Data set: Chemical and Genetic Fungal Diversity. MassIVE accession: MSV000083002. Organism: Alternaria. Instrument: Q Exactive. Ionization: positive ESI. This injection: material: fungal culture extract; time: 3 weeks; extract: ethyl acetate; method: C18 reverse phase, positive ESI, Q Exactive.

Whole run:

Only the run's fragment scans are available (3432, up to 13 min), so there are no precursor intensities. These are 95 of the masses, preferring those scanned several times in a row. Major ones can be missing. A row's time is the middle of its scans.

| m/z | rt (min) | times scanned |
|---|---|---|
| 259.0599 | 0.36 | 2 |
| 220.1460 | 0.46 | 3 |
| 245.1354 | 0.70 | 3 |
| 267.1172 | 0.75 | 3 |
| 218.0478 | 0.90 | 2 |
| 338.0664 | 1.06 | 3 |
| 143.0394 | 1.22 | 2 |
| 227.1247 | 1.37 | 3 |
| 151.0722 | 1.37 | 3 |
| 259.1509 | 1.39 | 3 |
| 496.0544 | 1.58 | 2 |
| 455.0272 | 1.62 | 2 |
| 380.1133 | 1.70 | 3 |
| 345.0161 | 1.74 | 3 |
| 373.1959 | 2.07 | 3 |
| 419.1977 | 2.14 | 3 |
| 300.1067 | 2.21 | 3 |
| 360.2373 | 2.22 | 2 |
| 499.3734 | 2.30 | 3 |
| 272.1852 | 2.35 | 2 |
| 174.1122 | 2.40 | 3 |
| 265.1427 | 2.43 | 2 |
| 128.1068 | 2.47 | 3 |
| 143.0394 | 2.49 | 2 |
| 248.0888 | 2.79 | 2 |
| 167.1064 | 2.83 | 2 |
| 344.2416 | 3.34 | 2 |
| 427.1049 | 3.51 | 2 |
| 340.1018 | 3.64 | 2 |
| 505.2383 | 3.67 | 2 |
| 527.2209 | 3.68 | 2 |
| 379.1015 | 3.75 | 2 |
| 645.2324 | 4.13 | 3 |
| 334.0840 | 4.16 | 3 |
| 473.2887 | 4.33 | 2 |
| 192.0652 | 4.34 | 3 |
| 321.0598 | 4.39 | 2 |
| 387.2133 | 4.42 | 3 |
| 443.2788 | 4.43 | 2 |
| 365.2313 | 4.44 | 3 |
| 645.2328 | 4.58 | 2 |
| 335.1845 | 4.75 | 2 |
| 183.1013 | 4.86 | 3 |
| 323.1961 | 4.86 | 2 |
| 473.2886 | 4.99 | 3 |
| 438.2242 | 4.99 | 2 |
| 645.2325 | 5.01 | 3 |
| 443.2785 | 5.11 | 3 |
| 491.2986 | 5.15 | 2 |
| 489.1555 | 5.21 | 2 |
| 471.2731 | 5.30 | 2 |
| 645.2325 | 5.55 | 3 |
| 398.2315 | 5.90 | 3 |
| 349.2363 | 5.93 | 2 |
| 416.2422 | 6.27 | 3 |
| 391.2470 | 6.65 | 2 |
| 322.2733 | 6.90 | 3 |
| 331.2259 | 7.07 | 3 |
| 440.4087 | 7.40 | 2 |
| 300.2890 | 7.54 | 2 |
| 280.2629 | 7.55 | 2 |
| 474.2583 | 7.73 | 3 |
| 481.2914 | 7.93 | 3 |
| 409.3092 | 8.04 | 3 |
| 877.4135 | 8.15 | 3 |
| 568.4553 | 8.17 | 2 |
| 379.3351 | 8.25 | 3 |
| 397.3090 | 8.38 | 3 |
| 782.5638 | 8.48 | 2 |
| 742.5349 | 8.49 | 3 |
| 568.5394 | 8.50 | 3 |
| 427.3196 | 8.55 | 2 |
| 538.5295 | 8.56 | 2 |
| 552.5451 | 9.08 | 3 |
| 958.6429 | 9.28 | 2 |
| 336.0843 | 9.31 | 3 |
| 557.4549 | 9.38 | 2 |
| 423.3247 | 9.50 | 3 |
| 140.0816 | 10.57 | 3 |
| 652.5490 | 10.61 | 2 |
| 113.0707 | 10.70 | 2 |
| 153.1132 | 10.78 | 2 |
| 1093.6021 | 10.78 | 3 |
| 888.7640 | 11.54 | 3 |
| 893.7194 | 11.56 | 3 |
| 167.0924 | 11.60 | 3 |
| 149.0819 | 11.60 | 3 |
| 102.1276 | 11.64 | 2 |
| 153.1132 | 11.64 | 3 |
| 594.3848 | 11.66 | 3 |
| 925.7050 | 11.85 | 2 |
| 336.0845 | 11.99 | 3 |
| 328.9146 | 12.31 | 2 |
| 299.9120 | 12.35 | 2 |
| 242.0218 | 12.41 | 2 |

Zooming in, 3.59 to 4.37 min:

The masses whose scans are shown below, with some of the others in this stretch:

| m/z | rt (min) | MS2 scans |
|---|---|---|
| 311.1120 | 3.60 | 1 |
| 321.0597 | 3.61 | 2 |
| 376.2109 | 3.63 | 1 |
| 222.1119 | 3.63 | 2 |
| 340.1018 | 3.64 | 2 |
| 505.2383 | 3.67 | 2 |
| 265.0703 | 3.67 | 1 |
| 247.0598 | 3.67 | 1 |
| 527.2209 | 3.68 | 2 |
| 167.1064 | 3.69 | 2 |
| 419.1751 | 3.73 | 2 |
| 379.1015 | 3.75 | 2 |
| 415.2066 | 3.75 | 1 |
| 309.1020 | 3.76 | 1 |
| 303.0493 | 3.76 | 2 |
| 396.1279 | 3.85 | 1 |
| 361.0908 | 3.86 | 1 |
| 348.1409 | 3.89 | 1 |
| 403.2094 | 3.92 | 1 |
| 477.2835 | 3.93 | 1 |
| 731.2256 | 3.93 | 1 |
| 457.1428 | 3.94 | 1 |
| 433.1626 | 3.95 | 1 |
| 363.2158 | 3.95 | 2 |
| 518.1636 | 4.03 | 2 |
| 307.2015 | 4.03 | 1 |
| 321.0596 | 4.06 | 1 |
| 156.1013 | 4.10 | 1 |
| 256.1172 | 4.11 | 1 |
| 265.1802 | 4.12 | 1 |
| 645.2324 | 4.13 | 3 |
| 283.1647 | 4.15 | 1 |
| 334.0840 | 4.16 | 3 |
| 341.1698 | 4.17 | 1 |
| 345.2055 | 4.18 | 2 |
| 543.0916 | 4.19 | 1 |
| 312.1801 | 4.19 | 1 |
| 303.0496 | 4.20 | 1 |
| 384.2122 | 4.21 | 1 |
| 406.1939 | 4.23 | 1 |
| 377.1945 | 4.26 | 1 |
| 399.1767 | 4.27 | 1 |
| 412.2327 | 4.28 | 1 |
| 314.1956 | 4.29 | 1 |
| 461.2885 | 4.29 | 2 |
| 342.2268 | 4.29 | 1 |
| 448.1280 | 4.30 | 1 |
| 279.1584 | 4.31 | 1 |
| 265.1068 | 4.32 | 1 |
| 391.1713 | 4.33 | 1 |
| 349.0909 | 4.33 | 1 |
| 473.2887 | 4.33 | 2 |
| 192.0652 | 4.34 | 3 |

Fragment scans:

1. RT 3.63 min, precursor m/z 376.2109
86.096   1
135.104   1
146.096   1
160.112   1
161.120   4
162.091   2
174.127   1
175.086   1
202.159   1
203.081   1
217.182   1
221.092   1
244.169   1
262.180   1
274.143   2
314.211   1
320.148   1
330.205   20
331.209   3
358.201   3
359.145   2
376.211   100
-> Tentative composition C21H30NO5+.
Peak assignments: m/z 376.211 C21H30NO5+ (precursor); m/z 358.201 C21H28NO4+ (H2O lost); m/z 330.205 C20H28NO3+ (CH2O2 lost); m/z 320.148 C17H22NO5+ (C4H8 lost); m/z 314.211 C20H28NO2+ (CH2O3 lost); m/z 274.143 C16H20NO3+ (C5H10O2 lost); m/z 244.169 C16H22NO+ (C5H8O4 lost); m/z 202.159 C14H20N+ (C7H10O5 lost); m/z 174.127 C12H16N+; m/z 162.091 C10H12NO+; m/z 161.120 C11H15N+•; m/z 160.112 C11H14N+; m/z 146.096 C10H12N+

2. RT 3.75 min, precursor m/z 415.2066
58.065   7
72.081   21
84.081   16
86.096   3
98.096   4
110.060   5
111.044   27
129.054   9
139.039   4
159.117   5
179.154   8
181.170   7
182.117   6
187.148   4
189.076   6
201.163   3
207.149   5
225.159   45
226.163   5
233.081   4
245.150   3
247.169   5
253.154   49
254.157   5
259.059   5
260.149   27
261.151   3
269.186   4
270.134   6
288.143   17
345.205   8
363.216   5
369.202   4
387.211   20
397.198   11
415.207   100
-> Formula only (level 4): C19H30N2O8, [M+H]+.
Peak assignments: m/z 415.207 C19H31N2O8+ (precursor); m/z 387.211 C18H31N2O7+ (CO lost); m/z 369.202 C18H29N2O6+ (CH2O2 lost); m/z 288.143 C13H22NO6+ (C6H9NO2 lost); m/z 270.134 C13H20NO5+ (C6H11NO3 lost); m/z 269.186 C14H25N2O3+ (C5H6O5 lost); m/z 260.149 C12H22NO5+ (C7H9NO3 lost); m/z 253.154 C13H21N2O3+ (C6H10O5 lost); m/z 247.169 C16H23O2+ (C3H8N2O6 lost); m/z 245.150 C11H21N2O4+ (C8H10O4 lost); m/z 225.159 C12H21N2O2+ (C7H10O6 lost); m/z 207.149 C12H19N2O+; m/z 201.163 C15H21+; m/z 189.076 C8H13O5+; m/z 187.148 C14H19+; m/z 182.117 C10H16NO2+; m/z 181.170 C11H21N2+; m/z 179.154 C11H19N2+; m/z 159.117 C12H15+; m/z 139.039 C7H7O3+; m/z 129.054 C6H9O3+; m/z 111.044 C6H7O2+; m/z 110.060 C6H8NO+; m/z 98.096 C6H12N+; m/z 86.096 C5H12N+; m/z 84.081 C5H10N+; m/z 72.081 C4H10N+; m/z 58.065 C3H8N+

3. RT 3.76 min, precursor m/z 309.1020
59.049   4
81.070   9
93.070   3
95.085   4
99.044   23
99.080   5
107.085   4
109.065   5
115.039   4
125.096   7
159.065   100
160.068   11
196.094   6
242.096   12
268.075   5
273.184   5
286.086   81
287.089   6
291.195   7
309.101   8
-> By mass alone: 125.096 C8H13O+, 99.044 C5H7O2+, 81.070 C6H9+. No formula scored well. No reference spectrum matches.

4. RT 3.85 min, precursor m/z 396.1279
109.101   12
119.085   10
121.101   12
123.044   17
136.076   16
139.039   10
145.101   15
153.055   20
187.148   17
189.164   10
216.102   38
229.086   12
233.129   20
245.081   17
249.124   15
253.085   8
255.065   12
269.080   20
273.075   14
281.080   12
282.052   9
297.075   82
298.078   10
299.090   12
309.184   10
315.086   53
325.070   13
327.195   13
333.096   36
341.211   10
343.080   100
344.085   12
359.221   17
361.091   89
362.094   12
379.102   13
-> Ion formula C18H22NO9+; adduct and structure open.
Peak assignments: m/z 379.102 C18H19O9+ (NH3 lost); m/z 361.091 C18H17O8+ (H2O + NH3 lost); m/z 343.080 C18H15O7+ (2 H2O + NH3 lost); m/z 333.096 C17H17O7+ (CH5NO2 lost); m/z 325.070 C18H13O6+; m/z 315.086 C17H15O6+; m/z 299.090 C17H15O5+; m/z 297.075 C17H13O5+; m/z 281.080 C17H13O4+; m/z 273.075 C15H13O5+ (C3H9NO4 lost); m/z 269.080 C16H13O4+; m/z 255.065 C15H11O4+; m/z 253.085 C16H13O3+; m/z 245.081 C14H13O4+ (C4H9NO5 lost); m/z 229.086 C14H13O3+ (C4H9NO6 lost); m/z 216.102 C13H14NO2+ (C5H8O7 lost); m/z 187.148 C14H19+; m/z 153.055 C8H9O3+; m/z 145.101 C11H13+; m/z 139.039 C7H7O3+; m/z 123.044 C7H7O2+; m/z 119.085 C9H11+; m/z 109.101 C8H13+

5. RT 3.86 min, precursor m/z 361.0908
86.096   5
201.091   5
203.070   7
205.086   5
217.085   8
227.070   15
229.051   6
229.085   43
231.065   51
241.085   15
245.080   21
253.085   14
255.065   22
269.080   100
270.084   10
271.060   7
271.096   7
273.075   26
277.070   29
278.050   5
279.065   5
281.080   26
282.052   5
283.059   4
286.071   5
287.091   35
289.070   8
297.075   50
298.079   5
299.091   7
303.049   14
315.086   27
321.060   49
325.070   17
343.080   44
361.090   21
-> Ion formula C18H17O8+; adduct and structure open.
Peak assignments: m/z 361.090 C18H17O8+ (precursor); m/z 343.080 C18H15O7+ (H2O lost); m/z 325.070 C18H13O6+ (2 H2O lost); m/z 321.060 C15H13O8+ (C3H4 lost); m/z 315.086 C17H15O6+ (CH2O2 lost); m/z 303.049 C15H11O7+ (C3H6O lost); m/z 299.091 C17H15O5+ (CH2O3 lost); m/z 297.075 C17H13O5+ (CH2O2 + H2O lost); m/z 289.070 C15H13O6+ (C3H4O2 lost); m/z 287.091 C16H15O5+ (C2H2O3 lost); m/z 283.059 C16H11O5+ (C2H6O3 lost); m/z 281.080 C17H13O4+ (CH4O4 lost); m/z 279.065 C17H11O4+; m/z 277.070 C14H13O6+ (C4H4O2 lost); m/z 273.075 C15H13O5+ (C3H4O3 lost); m/z 271.096 C16H15O4+ (C2H2O4 lost); m/z 271.060 C15H11O5+ (C3H6O3 lost); m/z 269.080 C16H13O4+ (C2H4O4 lost); m/z 255.065 C15H11O4+ (C3H6O4 lost); m/z 253.085 C16H13O3+ (C2H4O5 lost); m/z 245.080 C14H13O4+ (C4H4O4 lost); m/z 241.085 C15H13O3+ (C3H4O5 lost); m/z 231.065 C13H11O4+ (C5H6O4 lost); m/z 229.085 C14H13O3+ (C4H4O5 lost); m/z 227.070 C14H11O3+ (C4H6O5 lost); m/z 217.085 C13H13O3+ (C5H4O5 lost); m/z 205.086 C12H13O3+ (C6H4O5 lost); m/z 203.070 C12H11O3+ (C6H6O5 lost); m/z 201.091 C13H13O2+ (C5H4O6 lost)

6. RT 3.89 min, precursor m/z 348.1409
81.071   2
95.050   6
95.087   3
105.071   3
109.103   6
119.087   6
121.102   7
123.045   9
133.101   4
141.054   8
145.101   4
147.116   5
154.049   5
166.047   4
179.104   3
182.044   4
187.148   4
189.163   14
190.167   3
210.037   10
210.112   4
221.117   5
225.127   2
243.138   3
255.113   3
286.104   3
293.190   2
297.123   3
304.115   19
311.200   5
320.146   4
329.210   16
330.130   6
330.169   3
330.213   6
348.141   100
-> Ion C16H23NNaO6+, likely [M+Na]+ of C16H23NO6; structure open.
Peak assignments: m/z 348.141 C16H23NNaO6+ (precursor); m/z 330.130 C16H21NNaO5+ (H2O lost); m/z 320.146 C15H23NNaO5+ (CO lost); m/z 304.115 C14H19NNaO5+ (C2H4O lost); m/z 286.104 C14H17NNaO4+ (C2H6O2 lost); m/z 221.117 C13H17O3+ (C3H6NNaO3 lost); m/z 210.112 C11H16NO3+ (C5H7NaO3 lost); m/z 210.037 C7H9NNaO5+ (C9H14O lost); m/z 189.163 C14H21+ (C2H2NNaO6 lost); m/z 187.148 C14H19+ (C2H4NNaO6 lost); m/z 182.044 C8H8NO4+ (C8H15NaO2 lost); m/z 179.104 C9H16NaO2+ (C7H7NO4 lost); m/z 166.047 C6H9NNaO3+ (C10H14O3 lost); m/z 154.049 C7H8NO3+ (C9H15NaO3 lost); m/z 147.116 C11H15+; m/z 145.101 C11H13+; m/z 141.054 C7H9O3+; m/z 133.101 C10H13+

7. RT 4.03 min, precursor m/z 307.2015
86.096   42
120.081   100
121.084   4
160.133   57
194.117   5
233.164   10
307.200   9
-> Ion C17H27N2O3+, likely [M+H]+ of C17H26N2O3; structure open. Class: Carboxylic acids and derivatives.
Peak assignments: m/z 307.200 C17H27N2O3+ (precursor); m/z 233.164 C14H21N2O+ (C3H6O2 lost); m/z 194.117 C11H16NO2+ (C6H11NO lost); m/z 160.133 C8H18NO2+ (C9H9NO lost); m/z 120.081 C8H10N+ (C9H17NO3 lost); m/z 86.096 C5H12N+
Possible structures for C17H26N2O3 [M+H]+ (probability): CCOC(=O)C(CC(C)C)NC(=O)C(N)Cc1ccccc1 (in silico), p=0.20; other, p=0.80

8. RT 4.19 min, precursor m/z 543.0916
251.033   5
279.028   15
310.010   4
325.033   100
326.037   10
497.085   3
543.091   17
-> Level 4: C29H18O11 | [M+H]+.
Peak assignments: m/z 543.091 C29H19O11+ (precursor); m/z 325.033 C17H9O7+

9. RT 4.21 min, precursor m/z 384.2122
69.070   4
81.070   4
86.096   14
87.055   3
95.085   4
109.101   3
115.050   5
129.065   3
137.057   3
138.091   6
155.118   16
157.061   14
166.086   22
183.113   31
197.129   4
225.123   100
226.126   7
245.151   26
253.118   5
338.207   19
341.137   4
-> Formula C18H29N3O6 ([M+H]+), rings plus double bonds: 6. No structure assigned.
Peak assignments: m/z 338.207 C17H28N3O4+ (CH2O2 lost); m/z 253.118 C12H17N2O4+ (C6H13NO2 lost); m/z 225.123 C11H17N2O3+ (C7H13NO3 lost); m/z 183.113 C9H15N2O2+; m/z 166.086 C9H12NO2+; m/z 157.061 C6H9N2O3+; m/z 155.118 C8H15N2O+; m/z 138.091 C8H12NO+; m/z 115.050 C4H7N2O2+; m/z 86.096 C5H12N+; m/z 69.070 C5H9+

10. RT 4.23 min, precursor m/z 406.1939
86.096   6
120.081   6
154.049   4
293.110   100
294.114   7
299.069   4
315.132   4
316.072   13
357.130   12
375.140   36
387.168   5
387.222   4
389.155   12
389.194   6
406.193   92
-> Elutes with scan 9, and together they fit one molecule, C18H29N3O6, as [M+H]+ there and [M+Na]+ here. Going by this scan only: By mass alone: 120.081 C8H10N+, 86.096 C5H12N+. Ranked ion formulas (unconfirmed): C18H29N3NaO6+, score 0.19. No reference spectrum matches.

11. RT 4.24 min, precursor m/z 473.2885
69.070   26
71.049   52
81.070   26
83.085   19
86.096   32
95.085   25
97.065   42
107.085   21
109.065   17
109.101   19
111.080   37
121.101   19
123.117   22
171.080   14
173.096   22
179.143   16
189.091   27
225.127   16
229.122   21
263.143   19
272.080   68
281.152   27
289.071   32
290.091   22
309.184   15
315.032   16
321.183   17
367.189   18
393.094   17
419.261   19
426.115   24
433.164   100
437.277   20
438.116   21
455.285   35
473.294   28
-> By mass alone: 123.117 C9H15+, 111.080 C7H11O+, 109.101 C8H13+, 109.065 C7H9O+, 107.085 C8H11+, 97.065 C6H9O+, 95.085 C7H11+, 86.096 C5H12N+, 83.085 C6H11+, 81.070 C6H9+, 71.049 C4H7O+, 69.070 C5H9+. No formula scored well. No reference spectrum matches.

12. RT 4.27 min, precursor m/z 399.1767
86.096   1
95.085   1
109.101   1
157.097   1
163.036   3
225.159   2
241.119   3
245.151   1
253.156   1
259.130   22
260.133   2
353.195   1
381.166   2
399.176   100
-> Ion C21H28NaO6+, likely [M+Na]+ of C21H28O6; structure open.
Peak assignments: m/z 399.176 C21H28NaO6+ (precursor); m/z 381.166 C21H26NaO5+ (H2O lost); m/z 259.130 C14H20NaO3+ (C7H8O3 lost); m/z 245.151 C14H22NaO2+ (C7H6O4 lost); m/z 241.119 C14H18NaO2+ (C7H10O4 lost); m/z 163.036 C7H8NaO3+
Possible structures for C21H28O6 [M+Na]+ (probability): Talarolutin C, CC1CC(=O)C2=C(O1)OC1(C)CCC3(O)C(C)(C)C4OC4C(=O)C3(C)C1C2, p=0.13; CC1CC2=C(CC3C(C)(CCC4(O)C(C)(C)C5OC5C(=O)C34C)O2)C(=O)O1, p=0.05; other, p=0.82

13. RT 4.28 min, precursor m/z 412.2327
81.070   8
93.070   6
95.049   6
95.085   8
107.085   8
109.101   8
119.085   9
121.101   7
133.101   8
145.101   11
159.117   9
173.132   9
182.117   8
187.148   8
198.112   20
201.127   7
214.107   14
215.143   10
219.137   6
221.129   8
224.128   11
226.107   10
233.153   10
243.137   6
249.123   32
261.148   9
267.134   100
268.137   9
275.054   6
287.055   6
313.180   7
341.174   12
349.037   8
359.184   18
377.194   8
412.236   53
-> By mass alone: 173.132 C13H17+, 159.117 C12H15+, 145.101 C11H13+, 133.101 C10H13+, 119.085 C9H11+, 109.101 C8H13+, 107.085 C8H11+, 95.085 C7H11+, 95.049 C6H7O+, 93.070 C7H9+, 81.070 C6H9+. No formula scored well. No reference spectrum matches.

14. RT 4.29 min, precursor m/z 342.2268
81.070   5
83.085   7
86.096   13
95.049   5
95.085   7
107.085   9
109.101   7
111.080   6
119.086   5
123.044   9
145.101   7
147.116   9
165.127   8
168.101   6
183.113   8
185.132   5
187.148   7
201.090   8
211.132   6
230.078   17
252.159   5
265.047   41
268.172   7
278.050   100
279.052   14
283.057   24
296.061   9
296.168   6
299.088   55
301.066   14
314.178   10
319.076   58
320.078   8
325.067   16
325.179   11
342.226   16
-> Ion formula C18H32NO5+; adduct and structure open. A better scan would help confirm this. Much of the strong signal is not assigned to this ion.

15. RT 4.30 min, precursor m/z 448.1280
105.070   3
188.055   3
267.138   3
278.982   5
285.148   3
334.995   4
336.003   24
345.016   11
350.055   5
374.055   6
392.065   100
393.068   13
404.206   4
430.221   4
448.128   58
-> Reads as metal adduct ion.

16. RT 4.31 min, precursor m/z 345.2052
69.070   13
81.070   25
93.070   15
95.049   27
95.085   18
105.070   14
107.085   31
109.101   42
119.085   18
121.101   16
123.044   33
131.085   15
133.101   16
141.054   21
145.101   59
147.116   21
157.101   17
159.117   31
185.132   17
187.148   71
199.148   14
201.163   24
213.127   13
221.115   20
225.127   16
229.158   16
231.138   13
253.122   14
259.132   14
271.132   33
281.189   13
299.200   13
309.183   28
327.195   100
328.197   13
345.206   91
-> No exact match. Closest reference: 7-hydroxy-10-(hydroxymethyl)-4,8,11,15-tetramethylbicyclo[11.2.0]pentadeca-4,8,14-trien-6-one, CC1=CC(=O)C(O)C(C)=CC(CO)C(C)CC2C=C(C)C2CC1 ([M+H-H2O]+ 301.2162), shifted by +43.9898 (+CO2). Ion formula C21H29O4+. The link is tentative.
Peak assignments: m/z 345.206 C21H29O4+ (precursor); m/z 327.195 C21H27O3+ (H2O lost); m/z 299.200 C20H27O2+ (CH2O2 lost); m/z 271.132 C17H19O3+ (C4H10O lost); m/z 231.138 C15H19O2+ (C6H10O2 lost); m/z 213.127 C15H17O+ (C6H12O3 lost); m/z 201.163 C15H21+ (C6H8O4 lost); m/z 199.148 C15H19+ (C6H10O4 lost); m/z 187.148 C14H19+ (C7H10O4 lost); m/z 185.132 C14H17+ (C7H12O4 lost); m/z 159.117 C12H15+ (C9H14O4 lost); m/z 157.101 C12H13+ (C9H16O4 lost); m/z 147.116 C11H15+ (C10H14O4 lost); m/z 145.101 C11H13+; m/z 133.101 C10H13+; m/z 131.085 C10H11+; m/z 123.044 C7H7O2+; m/z 119.085 C9H11+; m/z 109.101 C8H13+; m/z 107.085 C8H11+; m/z 105.070 C8H9+; m/z 95.085 C7H11+; m/z 93.070 C7H9+; m/z 81.070 C6H9+; m/z 69.070 C5H9+

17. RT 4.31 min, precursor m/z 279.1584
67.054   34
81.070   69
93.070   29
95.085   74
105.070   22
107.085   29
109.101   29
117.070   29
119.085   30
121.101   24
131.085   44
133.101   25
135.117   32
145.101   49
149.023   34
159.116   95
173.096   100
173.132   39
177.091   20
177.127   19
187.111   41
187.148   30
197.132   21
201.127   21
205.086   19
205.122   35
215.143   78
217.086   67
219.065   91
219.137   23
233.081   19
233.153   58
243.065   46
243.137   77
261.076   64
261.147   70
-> Precursor loses H2O to 261.147, 2 H2O to 243.137, CH2O2 to 233.153, CH2O2 + H2O to 215.143. By mass alone: 173.132 C13H17+, 159.116 C12H15+, 145.101 C11H13+, 135.117 C10H15+, 133.101 C10H13+, 131.085 C10H11+, 119.085 C9H11+, 117.070 C9H9+, 109.101 C8H13+, 107.085 C8H11+, 105.070 C8H9+, 95.085 C7H11+, 93.070 C7H9+, 81.070 C6H9+, 67.054 C5H7+. No formula scored well. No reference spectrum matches.

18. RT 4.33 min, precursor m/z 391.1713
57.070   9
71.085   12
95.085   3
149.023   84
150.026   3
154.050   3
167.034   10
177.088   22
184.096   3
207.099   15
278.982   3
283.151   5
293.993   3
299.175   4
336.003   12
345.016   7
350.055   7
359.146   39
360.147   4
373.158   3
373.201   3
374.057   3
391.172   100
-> Ion C19H28NaO7+, likely [M+Na]+ of C19H28O7; structure open.
Peak assignments: m/z 391.172 C19H28NaO7+ (precursor); m/z 359.146 C18H24NaO6+ (CH4O lost); m/z 283.151 C13H24NaO5+ (C6H4O2 lost); m/z 207.099 C10H16NaO3+ (C9H12O4 lost); m/z 177.088 C9H14NaO2+; m/z 167.034 C8H7O4+; m/z 149.023 C8H5O3+; m/z 71.085 C5H11+; m/z 57.070 C4H9+

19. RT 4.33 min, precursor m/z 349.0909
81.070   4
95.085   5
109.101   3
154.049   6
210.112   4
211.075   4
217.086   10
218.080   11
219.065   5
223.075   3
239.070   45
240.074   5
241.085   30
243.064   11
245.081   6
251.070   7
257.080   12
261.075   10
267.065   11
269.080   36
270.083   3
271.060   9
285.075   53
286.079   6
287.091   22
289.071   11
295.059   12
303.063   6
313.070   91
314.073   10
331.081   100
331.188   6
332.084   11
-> Ion C17H17O8+, likely [M+H]+ of C17H16O8; structure open.
Peak assignments: m/z 331.081 C17H15O7+ (H2O lost); m/z 313.070 C17H13O6+ (2 H2O lost); m/z 295.059 C17H11O5+ (3 H2O lost); m/z 289.071 C15H13O6+ (C2H4O2 lost); m/z 287.091 C16H15O5+ (CH2O3 lost); m/z 285.075 C16H13O5+ (CH2O2 + H2O lost); m/z 271.060 C15H11O5+ (C2H6O3 lost); m/z 269.080 C16H13O4+ (CH4O4 lost); m/z 267.065 C16H11O4+; m/z 261.075 C14H13O5+ (C3H4O3 lost); m/z 257.080 C15H13O4+ (C2H4O4 lost); m/z 251.070 C16H11O3+; m/z 245.081 C14H13O4+ (C3H4O4 lost); m/z 243.064 C14H11O4+ (C3H6O4 lost); m/z 241.085 C15H13O3+ (C2H4O5 lost); m/z 239.070 C15H11O3+ (C2H6O5 lost); m/z 219.065 C12H11O4+ (C5H6O4 lost); m/z 217.086 C13H13O3+ (C4H4O5 lost); m/z 211.075 C14H11O2+ (C3H6O6 lost); m/z 95.085 C7H11+; m/z 81.070 C6H9+

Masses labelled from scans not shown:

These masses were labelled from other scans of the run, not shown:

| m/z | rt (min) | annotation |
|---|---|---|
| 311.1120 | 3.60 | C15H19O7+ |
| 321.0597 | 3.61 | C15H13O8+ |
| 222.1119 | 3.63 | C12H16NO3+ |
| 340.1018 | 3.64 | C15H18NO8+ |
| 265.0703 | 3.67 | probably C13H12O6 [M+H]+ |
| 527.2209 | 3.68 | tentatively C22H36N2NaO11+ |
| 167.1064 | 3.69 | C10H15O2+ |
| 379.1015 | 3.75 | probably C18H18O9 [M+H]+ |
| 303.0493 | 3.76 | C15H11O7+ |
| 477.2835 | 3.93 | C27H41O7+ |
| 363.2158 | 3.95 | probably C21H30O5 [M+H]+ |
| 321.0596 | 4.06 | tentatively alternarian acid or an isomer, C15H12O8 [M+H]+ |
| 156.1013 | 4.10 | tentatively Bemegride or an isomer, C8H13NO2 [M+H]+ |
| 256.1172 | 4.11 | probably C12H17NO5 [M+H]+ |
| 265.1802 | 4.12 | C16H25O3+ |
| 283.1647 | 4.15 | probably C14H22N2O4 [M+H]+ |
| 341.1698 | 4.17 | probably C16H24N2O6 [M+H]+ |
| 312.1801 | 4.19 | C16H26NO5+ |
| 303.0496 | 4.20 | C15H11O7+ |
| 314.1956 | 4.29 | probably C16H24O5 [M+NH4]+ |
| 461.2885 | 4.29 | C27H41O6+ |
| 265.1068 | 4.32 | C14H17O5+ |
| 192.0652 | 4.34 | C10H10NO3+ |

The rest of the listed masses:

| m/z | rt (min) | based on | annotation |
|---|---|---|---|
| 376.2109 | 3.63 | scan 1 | tentatively C21H30NO5+ |
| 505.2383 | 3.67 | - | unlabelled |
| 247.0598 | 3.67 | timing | probably [M+H-H2O]+ of the molecule that gives 265.0703 (C13H12O6) |
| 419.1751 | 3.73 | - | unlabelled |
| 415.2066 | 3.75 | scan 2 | probably C19H30N2O8 [M+H]+ |
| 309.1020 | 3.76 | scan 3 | unlabelled |
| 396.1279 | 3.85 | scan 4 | C18H22NO9+ |
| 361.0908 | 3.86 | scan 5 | C18H17O8+ |
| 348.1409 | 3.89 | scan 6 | probably C16H23NO6 [M+Na]+ |
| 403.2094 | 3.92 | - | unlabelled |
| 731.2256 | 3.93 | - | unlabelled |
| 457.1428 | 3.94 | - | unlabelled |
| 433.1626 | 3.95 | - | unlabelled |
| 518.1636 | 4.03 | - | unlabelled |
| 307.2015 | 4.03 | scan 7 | probably C17H26N2O3 [M+H]+ |
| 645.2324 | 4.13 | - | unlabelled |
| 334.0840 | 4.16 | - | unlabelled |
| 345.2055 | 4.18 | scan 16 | C21H29O4+ |
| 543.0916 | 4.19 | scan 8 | probably C29H18O11 [M+H]+ |
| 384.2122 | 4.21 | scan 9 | probably C18H29N3O6 [M+H]+ |
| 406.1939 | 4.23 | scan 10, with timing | probably [M+Na]+ of the molecule that gives 384.2122 (C18H29N3O6) |
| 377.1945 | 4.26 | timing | probably [M+H]+ of the molecule that gives 399.1767 (C21H28O6) |
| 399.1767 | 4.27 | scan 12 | probably C21H28O6 [M+Na]+ |
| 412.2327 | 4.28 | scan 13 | unlabelled |
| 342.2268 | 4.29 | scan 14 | probably C18H32NO5+ (the spectrum may be mixed) |
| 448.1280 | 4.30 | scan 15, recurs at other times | probably a metal adduct ion (perhaps background, or a peak's tail) |
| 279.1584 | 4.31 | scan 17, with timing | probably [M+H-H2O]+ of the molecule that gives 314.1956 (C16H24O5) |
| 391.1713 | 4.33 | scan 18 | probably C19H28O7 [M+Na]+ |
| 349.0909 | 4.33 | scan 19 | probably C17H16O8 [M+H]+ |
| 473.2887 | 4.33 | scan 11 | unlabelled |

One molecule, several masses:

- At 3.67 min, 2 masses probably come from one molecule, C13H12O6: 265.0703 [M+H]+ and 247.0598 [M+H-H2O]+.
- At 4.21 min, 2 masses probably come from one molecule, C18H29N3O6: 384.2122 [M+H]+ and 406.1939 [M+Na]+.
- At 4.27 min, 2 masses probably come from one molecule, C21H28O6: 399.1767 [M+Na]+ and 377.1945 [M+H]+.
- At 4.29 min, 2 masses probably come from one molecule, C16H24O5: 314.1956 [M+NH4]+ and 279.1584 [M+H-H2O]+.